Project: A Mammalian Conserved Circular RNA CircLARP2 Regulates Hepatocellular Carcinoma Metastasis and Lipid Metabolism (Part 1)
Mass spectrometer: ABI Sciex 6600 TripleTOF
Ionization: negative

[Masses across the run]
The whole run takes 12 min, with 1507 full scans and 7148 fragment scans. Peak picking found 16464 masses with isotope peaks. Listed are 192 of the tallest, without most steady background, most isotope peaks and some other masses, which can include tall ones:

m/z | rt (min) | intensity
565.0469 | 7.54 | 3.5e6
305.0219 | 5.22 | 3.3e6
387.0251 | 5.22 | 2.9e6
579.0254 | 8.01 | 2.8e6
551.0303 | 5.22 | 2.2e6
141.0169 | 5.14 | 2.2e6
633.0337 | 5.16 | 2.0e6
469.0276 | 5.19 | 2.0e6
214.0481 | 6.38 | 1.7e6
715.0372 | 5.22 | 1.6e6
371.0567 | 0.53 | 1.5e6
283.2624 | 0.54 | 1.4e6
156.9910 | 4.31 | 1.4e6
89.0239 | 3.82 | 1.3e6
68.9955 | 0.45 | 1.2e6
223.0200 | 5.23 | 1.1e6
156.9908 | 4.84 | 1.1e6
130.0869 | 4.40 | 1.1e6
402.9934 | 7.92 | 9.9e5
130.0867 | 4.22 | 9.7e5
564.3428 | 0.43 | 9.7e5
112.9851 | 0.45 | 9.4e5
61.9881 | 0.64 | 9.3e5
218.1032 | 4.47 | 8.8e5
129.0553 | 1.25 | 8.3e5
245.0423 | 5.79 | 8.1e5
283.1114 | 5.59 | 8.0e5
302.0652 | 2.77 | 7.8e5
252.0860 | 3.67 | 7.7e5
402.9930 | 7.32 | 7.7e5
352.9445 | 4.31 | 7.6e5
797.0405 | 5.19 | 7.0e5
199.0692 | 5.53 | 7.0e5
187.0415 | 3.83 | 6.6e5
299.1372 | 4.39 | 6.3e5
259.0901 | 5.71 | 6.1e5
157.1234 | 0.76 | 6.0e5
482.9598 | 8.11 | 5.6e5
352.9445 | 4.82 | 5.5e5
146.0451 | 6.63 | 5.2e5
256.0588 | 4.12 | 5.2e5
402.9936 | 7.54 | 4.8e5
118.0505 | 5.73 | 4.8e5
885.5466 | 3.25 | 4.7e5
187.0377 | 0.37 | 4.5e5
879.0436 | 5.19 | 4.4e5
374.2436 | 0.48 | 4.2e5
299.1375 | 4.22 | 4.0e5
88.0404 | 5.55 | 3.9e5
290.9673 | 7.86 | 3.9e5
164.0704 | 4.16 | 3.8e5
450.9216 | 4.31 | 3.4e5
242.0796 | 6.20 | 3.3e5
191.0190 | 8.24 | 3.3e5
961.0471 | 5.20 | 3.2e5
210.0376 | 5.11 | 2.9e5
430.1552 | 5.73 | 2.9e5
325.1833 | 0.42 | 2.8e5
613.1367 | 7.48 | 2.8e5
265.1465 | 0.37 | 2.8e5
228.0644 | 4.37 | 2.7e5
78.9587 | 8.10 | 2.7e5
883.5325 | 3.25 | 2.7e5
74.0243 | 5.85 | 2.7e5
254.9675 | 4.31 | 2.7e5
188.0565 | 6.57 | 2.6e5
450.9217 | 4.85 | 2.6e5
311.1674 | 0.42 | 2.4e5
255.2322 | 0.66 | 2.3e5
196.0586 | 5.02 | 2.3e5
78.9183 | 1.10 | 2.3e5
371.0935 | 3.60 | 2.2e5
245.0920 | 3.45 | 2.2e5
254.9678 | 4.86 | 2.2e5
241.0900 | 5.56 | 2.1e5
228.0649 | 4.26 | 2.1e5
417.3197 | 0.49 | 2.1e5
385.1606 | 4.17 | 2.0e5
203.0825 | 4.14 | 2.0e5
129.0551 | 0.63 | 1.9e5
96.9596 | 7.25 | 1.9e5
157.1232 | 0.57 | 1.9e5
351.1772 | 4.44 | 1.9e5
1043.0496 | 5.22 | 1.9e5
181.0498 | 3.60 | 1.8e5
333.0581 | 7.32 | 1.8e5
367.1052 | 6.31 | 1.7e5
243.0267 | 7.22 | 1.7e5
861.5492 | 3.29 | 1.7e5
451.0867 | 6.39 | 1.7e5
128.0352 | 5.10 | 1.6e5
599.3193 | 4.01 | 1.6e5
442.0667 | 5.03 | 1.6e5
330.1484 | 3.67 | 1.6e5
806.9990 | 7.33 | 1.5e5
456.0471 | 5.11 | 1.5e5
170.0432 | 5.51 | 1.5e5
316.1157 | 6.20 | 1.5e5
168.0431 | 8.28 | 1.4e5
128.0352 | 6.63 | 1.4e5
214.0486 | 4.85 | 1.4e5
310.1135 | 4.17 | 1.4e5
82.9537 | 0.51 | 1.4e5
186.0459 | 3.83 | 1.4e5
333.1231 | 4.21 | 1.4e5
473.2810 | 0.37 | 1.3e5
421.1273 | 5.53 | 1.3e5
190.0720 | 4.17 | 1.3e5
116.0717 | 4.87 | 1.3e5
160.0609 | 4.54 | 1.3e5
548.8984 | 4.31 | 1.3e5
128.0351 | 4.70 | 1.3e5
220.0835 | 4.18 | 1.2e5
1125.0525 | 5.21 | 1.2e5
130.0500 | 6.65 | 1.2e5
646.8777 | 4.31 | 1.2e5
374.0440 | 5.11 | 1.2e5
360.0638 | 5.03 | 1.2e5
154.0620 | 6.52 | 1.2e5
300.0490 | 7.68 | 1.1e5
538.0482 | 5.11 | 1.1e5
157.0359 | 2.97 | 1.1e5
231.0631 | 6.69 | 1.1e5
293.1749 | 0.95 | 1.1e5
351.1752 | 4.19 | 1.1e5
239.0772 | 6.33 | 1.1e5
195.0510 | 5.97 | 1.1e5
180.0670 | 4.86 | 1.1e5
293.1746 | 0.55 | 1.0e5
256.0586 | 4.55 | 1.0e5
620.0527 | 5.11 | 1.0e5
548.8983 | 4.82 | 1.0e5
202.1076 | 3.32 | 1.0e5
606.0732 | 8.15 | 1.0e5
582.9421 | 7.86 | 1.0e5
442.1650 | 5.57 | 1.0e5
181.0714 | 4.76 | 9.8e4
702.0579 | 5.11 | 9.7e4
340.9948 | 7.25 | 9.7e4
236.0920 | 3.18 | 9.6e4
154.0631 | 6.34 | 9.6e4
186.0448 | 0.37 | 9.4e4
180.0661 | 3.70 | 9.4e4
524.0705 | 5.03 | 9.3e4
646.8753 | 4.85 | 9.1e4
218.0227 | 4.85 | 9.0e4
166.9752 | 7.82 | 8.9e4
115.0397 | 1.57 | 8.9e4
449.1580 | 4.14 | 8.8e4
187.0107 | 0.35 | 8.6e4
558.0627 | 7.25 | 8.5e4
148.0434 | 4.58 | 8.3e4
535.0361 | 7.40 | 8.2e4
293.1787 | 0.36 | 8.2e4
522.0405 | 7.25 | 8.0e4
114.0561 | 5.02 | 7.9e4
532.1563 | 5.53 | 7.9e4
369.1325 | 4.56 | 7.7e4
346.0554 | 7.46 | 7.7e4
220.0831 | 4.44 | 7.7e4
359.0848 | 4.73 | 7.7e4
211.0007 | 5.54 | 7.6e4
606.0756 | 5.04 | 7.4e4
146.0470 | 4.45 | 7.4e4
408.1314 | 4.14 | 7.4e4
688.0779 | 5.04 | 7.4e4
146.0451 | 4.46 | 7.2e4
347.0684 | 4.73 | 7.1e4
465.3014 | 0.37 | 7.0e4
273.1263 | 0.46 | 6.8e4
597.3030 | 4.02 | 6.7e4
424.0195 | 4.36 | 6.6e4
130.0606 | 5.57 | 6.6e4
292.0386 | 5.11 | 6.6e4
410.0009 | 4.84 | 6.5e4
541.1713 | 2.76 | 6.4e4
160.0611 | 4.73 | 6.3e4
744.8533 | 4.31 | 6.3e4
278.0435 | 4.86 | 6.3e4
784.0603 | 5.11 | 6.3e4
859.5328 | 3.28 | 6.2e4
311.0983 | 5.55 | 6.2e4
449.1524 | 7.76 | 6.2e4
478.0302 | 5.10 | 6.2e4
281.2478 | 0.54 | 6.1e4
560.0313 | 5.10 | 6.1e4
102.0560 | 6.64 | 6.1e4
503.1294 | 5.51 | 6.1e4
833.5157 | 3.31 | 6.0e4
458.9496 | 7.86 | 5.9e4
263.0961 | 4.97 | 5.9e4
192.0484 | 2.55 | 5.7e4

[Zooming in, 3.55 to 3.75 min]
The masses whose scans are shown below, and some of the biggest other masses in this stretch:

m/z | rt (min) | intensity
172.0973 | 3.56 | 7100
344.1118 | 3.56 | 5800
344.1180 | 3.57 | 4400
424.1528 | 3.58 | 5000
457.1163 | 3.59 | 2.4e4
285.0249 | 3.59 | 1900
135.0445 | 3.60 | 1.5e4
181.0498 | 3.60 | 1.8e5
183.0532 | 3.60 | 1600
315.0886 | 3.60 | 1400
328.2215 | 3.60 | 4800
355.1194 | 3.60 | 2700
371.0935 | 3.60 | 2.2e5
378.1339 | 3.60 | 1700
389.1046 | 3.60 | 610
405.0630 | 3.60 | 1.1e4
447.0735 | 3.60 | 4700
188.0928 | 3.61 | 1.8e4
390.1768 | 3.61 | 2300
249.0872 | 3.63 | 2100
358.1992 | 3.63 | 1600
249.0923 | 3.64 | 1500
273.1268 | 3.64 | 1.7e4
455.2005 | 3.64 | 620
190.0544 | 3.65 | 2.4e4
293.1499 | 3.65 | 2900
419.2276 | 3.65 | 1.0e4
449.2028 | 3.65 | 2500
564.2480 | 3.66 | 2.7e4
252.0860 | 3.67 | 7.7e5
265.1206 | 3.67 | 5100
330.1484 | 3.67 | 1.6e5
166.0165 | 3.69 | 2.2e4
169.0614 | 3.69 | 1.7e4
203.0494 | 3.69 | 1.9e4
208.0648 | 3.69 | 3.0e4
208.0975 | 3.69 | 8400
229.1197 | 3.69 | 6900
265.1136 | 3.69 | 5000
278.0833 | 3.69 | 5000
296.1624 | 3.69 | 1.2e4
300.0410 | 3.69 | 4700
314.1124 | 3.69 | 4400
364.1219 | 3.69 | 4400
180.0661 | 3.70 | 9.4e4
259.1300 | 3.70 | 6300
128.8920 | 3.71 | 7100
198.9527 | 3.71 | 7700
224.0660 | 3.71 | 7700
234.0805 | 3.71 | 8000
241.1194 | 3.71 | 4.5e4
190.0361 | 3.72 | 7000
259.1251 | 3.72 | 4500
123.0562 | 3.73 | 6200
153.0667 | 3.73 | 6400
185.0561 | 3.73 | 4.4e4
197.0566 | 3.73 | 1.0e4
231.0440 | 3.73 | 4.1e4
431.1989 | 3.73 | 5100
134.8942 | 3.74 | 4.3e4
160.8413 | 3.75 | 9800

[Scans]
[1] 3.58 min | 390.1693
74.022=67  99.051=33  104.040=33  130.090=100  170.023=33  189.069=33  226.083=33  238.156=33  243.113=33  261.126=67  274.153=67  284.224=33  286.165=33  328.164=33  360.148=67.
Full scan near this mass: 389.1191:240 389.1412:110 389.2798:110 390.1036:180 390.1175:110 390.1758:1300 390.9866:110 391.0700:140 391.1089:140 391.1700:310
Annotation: Best ion formula, uncertain: C16H28N3O6S-. This ion alone may not settle the call. (p = 0.72).
Assigned peaks:
226.083: C9H12N3O4-
238.156: C12H20N3O2-
243.113: C14H15N2O2-
261.126: C11H21N2O3S-
286.165: C14H24NO5-

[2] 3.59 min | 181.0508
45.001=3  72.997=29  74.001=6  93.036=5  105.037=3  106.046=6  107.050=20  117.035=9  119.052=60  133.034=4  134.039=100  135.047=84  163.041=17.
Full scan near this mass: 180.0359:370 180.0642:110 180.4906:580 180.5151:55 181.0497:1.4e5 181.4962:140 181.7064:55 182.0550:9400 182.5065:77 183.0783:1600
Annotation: Neutral formula C9H10O4 ([M-H]-); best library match Hydroxyphenyllactic acid, SMILES O=C(O)C(O)Cc1ccc(O)cc1. Compound class: Phenylpropanoids and polyketides / Phenylpropanoic acids.
Assigned peaks:
107.050: C7H7O- from *Cc1ccc(O)cc1
117.035: C8H5O-
119.052: C8H7O-
135.047: C8H7O2-
163.041: C9H7O3-

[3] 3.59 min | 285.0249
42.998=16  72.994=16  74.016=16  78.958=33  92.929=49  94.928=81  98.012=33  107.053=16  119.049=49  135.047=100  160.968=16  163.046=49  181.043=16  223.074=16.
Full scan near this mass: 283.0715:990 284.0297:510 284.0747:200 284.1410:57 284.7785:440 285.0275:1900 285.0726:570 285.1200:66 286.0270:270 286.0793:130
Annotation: Likely inorganic or metal-containing ion. This scan alone may not settle the call. (p = 0.78)

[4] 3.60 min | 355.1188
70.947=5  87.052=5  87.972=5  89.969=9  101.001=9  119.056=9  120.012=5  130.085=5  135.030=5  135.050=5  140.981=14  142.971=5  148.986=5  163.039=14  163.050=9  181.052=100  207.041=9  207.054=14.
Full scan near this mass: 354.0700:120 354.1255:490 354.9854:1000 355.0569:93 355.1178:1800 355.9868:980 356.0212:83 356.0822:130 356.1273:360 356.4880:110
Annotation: Best ion formula, uncertain: C20H19O6-. (p = 0.79).
Assigned peaks:
135.030: C4H7O5-
163.039: C9H7O3-
181.052: C9H9O4-

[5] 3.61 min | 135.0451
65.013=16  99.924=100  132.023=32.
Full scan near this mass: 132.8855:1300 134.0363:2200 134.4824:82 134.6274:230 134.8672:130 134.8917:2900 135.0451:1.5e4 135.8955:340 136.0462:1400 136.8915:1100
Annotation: Best ion formula, uncertain: C8H7O2-. Much of the strong signal is not assigned to this ion.

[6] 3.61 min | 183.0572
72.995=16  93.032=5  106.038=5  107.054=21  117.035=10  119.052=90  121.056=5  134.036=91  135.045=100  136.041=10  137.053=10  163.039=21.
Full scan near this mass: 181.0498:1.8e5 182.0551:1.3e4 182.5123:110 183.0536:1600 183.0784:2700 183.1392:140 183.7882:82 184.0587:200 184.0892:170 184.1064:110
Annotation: Best ion formula, uncertain: C9H9O4-. The selected precursor is its M+2 isotope peak. (p = 0.63)

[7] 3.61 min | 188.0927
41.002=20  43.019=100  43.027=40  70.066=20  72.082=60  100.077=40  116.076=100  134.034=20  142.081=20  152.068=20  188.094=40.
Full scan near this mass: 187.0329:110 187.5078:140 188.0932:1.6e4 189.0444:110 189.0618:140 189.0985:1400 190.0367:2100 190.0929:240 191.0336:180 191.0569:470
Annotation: Likely formula C8H15NO4 ([M-H]-, ion C8H14NO4-). (p = 0.94).
Assigned peaks:
41.002: C2HO-
43.019: C2H3O-
70.066: C4H8N-
72.082: C4H10N-
100.077: C5H10NO-
188.094: precursor

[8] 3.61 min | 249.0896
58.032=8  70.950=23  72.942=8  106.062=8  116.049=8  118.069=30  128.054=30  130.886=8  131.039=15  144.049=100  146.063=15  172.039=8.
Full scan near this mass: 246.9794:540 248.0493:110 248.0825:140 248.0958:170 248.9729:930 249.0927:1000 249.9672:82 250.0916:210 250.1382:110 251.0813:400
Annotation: Best ion formula, uncertain: C12H13N2O4-. This scan alone may not settle the call. Much of the strong signal is not assigned to this ion.

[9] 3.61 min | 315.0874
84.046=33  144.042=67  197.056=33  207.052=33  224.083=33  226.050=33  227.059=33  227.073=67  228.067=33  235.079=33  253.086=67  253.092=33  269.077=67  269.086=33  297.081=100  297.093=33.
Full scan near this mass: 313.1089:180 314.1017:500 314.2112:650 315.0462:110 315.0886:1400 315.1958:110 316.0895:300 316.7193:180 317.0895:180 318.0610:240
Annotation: Best ion formula, uncertain: C17H15O6-.

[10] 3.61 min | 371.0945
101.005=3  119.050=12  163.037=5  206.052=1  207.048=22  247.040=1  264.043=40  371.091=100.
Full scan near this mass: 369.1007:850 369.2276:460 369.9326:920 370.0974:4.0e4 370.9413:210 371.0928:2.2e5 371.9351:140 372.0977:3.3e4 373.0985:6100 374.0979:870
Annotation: Tentative formulas, best first: C15H19N2O7S-, score 0.09.

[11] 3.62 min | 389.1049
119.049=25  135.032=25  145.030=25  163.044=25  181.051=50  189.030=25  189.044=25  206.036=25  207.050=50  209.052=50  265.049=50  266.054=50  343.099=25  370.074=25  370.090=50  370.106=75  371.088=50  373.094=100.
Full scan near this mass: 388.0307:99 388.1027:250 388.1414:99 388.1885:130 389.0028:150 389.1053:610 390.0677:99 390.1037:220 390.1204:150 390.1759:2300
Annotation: Best ion formula, uncertain: C12H25N2O8S2-. This ion alone may not settle the call. (p = 0.65) The spectrum may be mixed.
Assigned peaks:
119.049: C8H7O-
135.032: C5H11S2-
145.030: C9H5O2-
163.044: C6H11O3S-
181.051: C9H9O4-
189.030: C9H5N2O3-
265.049: C8H13N2O6S-
266.054: C9H16NO4S2-
343.099: C11H23N2O6S2-

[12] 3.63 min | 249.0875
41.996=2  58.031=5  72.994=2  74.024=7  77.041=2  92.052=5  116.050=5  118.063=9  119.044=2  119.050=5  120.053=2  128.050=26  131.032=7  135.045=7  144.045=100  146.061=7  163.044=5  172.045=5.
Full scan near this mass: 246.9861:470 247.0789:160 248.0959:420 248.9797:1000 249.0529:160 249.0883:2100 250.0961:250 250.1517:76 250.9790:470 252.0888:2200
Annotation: Likely 2-acetamido-4-(2-aminophenyl)-4-oxobutanoic acid, CC(=O)NC(CC(=O)c1ccccc1N)C(=O)O (C12H14N2O4, [M-H]-). (p = 0.73). Class: Organooxygen compounds. This scan alone may not settle the call.
Assigned peaks:
58.031: C2H4NO-
74.024: C2H4NO2- glycinate
116.050: C8H6N-
119.050: C8H7O-
128.050: C9H6N-
135.045: C8H7O2-
144.045: C9H6NO-
146.061: C9H8NO-
Chance of each structure for C12H14N2O4 [M-H]-:
2-acetamido-4-(2-aminophenyl)-4-oxobutanoic acid, CC(=O)NC(CC(=O)c1ccccc1N)C(=O)O (0.73)
other (0.27)

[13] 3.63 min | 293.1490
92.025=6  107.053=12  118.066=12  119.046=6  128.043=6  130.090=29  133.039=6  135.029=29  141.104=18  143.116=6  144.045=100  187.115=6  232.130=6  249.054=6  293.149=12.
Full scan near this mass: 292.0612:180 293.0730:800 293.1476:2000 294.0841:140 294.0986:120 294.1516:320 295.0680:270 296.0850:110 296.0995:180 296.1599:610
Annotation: Best ion formula, uncertain: C15H21N2O4-. This scan alone may not settle the call. (p = 0.78).
Assigned peaks:
118.066: C8H8N-
119.046: C3H7N2O3-
133.039: C7H5N2O-
141.104: C7H13N2O-
144.045: C9H6NO-
293.149: precursor
Chance of each structure for C15H22N2O4 [M-H]-:
H-Leu-Tyr-OH, CC(C)CC(N)C(=O)NC(Cc1ccc(O)cc1)C(=O)O (0.19)
H-Tyr-Leu-OH, CC(C)CC(NC(=O)C(N)Cc1ccc(O)cc1)C(=O)O (0.08)
Ile-Tyr, CCC(C)C(N)C(=O)NC(Cc1ccc(O)cc1)C(=O)O (0.04)
H-Tyr-Ile-OH, CCC(C)C(NC(=O)C(N)Cc1ccc(O)cc1)C(=O)O (0.03)
CC(C)NCCC(=O)NC(Cc1ccc(O)cc1)C(=O)O (0.03)
other (0.63)

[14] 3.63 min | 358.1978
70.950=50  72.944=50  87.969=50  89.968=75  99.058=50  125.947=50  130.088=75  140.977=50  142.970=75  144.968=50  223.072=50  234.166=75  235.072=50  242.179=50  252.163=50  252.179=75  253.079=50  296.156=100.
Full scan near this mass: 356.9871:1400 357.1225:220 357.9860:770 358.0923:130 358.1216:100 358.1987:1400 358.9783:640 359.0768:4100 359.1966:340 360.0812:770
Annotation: By mass alone: 99.058 C4H7N2O-.

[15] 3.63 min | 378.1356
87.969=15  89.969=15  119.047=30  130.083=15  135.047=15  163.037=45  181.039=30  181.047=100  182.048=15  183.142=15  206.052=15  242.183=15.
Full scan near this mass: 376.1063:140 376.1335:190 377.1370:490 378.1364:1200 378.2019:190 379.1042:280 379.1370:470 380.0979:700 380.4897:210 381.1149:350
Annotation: Best ion formula, uncertain: C22H20NO5-. This scan alone may not settle the call. Much of the strong signal is not assigned to this ion.

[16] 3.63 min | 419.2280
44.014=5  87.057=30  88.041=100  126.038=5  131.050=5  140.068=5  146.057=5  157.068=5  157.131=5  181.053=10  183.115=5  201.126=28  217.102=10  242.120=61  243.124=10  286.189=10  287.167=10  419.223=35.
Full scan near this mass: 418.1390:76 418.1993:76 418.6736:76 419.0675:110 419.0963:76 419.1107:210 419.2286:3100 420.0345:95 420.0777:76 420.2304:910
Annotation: Likely formula C21H32N4O5 ([M-H]-, ion C21H31N4O5-). (p = 0.89). Class: Polypeptides. This scan alone may not settle the call.
Assigned peaks:
44.014: CH2NO-
87.057: C3H7N2O-
88.041: C3H6NO2-
131.050: C9H7O-
146.057: C4H8N3O3-
183.115: C9H15N2O2-
201.126: C9H17N2O3-
217.102: C17H13-
242.120: C15H16NO2-
287.167: C18H23O3-
Chance of each structure for C21H32N4O5 [M-H]-:
CC(C)CC(NC(=O)C(Cc1ccccc1)NC(=O)C(C)N)C(=O)NC(C)C(=O)O (in silico) (0.10)
CCC(C)C(NC(=O)C(Cc1ccccc1)NC(=O)C(C)N)C(=O)NC(C)C(=O)O (in silico) (0.04)
other (0.86)

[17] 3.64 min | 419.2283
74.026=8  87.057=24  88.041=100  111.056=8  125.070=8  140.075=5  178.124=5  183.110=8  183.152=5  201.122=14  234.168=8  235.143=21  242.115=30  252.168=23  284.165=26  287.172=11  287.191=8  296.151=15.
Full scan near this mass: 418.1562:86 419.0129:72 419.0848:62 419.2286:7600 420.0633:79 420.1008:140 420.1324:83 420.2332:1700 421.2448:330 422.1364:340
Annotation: Likely formula C21H32N4O5 ([M-H]-, ion C21H31N4O5-). (p = 0.89). Class: Polypeptides. This scan alone may not settle the call.
Assigned peaks:
74.026: C2H4NO2-
87.057: C3H7N2O-
88.041: C3H6NO2-
111.056: C5H7N2O-
178.124: C11H16NO-
183.110: C4H15N4O4-
183.152: C10H19N2O-
201.122: C9H17N2O3-
242.115: C10H16N3O4-
284.165: C18H22NO2-
287.172: C12H23N4O4-
296.151: C15H22NO5-
Chance of each structure for C21H32N4O5 [M-H]-:
CC(C)CC(NC(=O)C(Cc1ccccc1)NC(=O)C(C)N)C(=O)NC(C)C(=O)O (in silico) (0.10)
CCC(C)C(NC(=O)C(Cc1ccccc1)NC(=O)C(C)N)C(=O)NC(C)C(=O)O (in silico) (0.04)
other (0.86)

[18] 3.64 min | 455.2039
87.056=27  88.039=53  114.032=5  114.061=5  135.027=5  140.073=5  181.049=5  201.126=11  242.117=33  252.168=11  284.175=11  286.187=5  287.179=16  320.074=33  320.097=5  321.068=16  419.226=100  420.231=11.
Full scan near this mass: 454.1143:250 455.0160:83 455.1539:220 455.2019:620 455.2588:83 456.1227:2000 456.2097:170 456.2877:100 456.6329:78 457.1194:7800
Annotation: Likely formula C21H32N4O5 ([M+Cl]-, ion C21H32ClN4O5-). This ion alone may not settle the call. (p = 0.74) The spectrum may be mixed.
Assigned peaks:
87.056: C3H7N2O-
140.073: C7H10NO2-
201.126: C9H17N2O3-
419.226: C21H31N4O5-

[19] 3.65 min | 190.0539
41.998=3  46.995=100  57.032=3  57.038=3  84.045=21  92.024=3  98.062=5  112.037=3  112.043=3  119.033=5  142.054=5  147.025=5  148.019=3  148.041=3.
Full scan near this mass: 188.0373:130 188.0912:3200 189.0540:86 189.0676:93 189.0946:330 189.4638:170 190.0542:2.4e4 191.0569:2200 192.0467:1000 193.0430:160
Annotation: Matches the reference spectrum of N-acetyl-dl-methionine. Formula C7H13NO3S, ion [M-H]-, structure C(CSC)C(NC(C)=O)C(=O)O. Class: Organic acids and derivatives / Carboxylic acids and derivatives.
Assigned peaks:
46.995: CH3S-
84.045: C4H6NO-
98.062: C5H8NO-

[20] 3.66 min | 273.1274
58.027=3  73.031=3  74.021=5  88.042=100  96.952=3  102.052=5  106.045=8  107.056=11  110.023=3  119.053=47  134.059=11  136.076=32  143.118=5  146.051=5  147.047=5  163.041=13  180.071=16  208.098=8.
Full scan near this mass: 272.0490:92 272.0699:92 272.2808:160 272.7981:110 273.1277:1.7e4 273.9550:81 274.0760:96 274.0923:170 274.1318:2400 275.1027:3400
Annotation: Tentative formulas, best first: C12H21N2O3S-, score 0.25. By mass alone: 88.042 C3H6NO2-.

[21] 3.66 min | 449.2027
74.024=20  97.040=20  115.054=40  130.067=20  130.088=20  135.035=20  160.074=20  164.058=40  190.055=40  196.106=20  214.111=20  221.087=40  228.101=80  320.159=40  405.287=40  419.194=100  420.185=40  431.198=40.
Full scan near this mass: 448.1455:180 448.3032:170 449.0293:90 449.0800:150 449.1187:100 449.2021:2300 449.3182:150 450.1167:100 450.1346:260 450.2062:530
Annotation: Neutral losses: CH2O to 419.194, C5H7NO3 to 320.159. By mass alone: 74.024 C2H4NO2-.

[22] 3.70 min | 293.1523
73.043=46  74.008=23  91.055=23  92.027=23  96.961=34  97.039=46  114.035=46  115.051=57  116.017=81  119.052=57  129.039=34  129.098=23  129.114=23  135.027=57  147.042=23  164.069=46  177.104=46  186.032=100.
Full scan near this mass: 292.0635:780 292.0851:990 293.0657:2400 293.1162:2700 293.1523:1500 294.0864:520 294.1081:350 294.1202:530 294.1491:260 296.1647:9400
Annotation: Ion formula C15H21N2O4-; adduct and structure open. This scan alone may not settle the call. Much of the strong signal is not assigned to this ion. The spectrum may be mixed.

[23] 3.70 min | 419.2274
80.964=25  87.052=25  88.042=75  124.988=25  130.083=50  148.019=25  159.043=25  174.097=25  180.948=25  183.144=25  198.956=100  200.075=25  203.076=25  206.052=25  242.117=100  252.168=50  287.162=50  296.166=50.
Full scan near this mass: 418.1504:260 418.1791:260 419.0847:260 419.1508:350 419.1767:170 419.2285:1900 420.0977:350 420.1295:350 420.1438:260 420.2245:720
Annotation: Likely formula C21H32N4O5 ([M-H]-, ion C21H31N4O5-). (p = 0.89). Class: Polypeptides. This scan alone may not settle the call.
Assigned peaks:
88.042: C3H6NO2-
242.117: C15H16NO2-
296.166: C19H22NO2-
Chance of each structure for C21H32N4O5 [M-H]-:
CC(C)CC(NC(=O)C(Cc1ccccc1)NC(=O)C(C)N)C(=O)NC(C)C(=O)O (in silico) (0.10)
CCC(C)C(NC(=O)C(Cc1ccccc1)NC(=O)C(C)N)C(=O)NC(C)C(=O)O (in silico) (0.04)
other (0.86)

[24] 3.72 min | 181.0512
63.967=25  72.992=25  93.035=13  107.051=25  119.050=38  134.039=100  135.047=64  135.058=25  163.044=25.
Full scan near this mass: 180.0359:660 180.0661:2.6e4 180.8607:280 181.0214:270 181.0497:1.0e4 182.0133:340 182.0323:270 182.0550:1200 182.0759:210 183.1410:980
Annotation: Hydroxyphenyllactic acid, C9H10O4, [M-H]-, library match (level 2). SMILES O=C(O)C(O)Cc1ccc(O)cc1 The spectrum does not separate it from 4-Hydroxyphenyllactic acid (CC(O)(C(=O)O)c1ccc(O)cc1).
Assigned peaks:
72.992: C2HO3-
93.035: C6H5O-
107.051: C7H7O-
119.050: C8H7O-
135.047: C8H7O2-

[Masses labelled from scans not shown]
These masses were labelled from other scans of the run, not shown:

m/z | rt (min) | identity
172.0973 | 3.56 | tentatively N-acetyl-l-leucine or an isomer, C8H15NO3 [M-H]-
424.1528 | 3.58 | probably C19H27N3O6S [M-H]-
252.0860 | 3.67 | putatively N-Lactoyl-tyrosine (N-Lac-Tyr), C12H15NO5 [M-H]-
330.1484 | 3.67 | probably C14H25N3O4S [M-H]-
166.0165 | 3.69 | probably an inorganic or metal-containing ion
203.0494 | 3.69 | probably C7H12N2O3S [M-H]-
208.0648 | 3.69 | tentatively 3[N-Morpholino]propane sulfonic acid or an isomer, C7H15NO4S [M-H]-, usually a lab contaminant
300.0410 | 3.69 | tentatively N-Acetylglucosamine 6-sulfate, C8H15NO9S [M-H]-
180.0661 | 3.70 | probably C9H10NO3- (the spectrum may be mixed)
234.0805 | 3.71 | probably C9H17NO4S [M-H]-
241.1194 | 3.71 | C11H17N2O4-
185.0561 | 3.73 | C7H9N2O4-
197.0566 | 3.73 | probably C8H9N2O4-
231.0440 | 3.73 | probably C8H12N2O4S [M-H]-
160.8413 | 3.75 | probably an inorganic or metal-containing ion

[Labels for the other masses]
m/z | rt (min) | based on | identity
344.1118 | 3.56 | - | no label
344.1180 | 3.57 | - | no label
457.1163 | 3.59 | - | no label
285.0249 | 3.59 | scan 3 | probably an inorganic or metal-containing ion
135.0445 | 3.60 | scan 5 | tentatively C8H7O2- (the spectrum may be mixed)
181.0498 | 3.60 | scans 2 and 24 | putatively Hydroxyphenyllactic acid, C9H10O4 [M-H]-
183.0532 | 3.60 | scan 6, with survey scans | probably an isotope peak of 181.0498
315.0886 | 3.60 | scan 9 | tentatively C17H15O6-
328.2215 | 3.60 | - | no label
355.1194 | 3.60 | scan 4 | tentatively C20H19O6-
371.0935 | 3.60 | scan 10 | no label
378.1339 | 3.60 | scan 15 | tentatively C22H20NO5- (the spectrum may be mixed)
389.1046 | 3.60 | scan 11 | tentatively C12H25N2O8S2- (the spectrum may be mixed)
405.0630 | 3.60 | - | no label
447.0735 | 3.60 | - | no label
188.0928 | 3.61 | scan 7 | probably C8H15NO4 [M-H]-
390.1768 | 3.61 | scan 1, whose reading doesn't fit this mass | no label
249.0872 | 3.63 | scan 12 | likely 2-acetamido-4-(2-aminophenyl)-4-oxobutanoic acid, C12H14N2O4 [M-H]-
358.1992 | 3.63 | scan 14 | no label
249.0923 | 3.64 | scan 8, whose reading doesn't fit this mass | no label
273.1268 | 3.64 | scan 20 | no label
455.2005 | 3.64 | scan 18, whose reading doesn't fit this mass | no label
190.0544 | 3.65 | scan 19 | putatively N-acetyl-dl-methionine, C7H13NO3S [M-H]-
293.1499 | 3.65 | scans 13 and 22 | tentatively C15H21N2O4-
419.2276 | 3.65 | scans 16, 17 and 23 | probably C21H32N4O5 [M-H]-
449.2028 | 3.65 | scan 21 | no label
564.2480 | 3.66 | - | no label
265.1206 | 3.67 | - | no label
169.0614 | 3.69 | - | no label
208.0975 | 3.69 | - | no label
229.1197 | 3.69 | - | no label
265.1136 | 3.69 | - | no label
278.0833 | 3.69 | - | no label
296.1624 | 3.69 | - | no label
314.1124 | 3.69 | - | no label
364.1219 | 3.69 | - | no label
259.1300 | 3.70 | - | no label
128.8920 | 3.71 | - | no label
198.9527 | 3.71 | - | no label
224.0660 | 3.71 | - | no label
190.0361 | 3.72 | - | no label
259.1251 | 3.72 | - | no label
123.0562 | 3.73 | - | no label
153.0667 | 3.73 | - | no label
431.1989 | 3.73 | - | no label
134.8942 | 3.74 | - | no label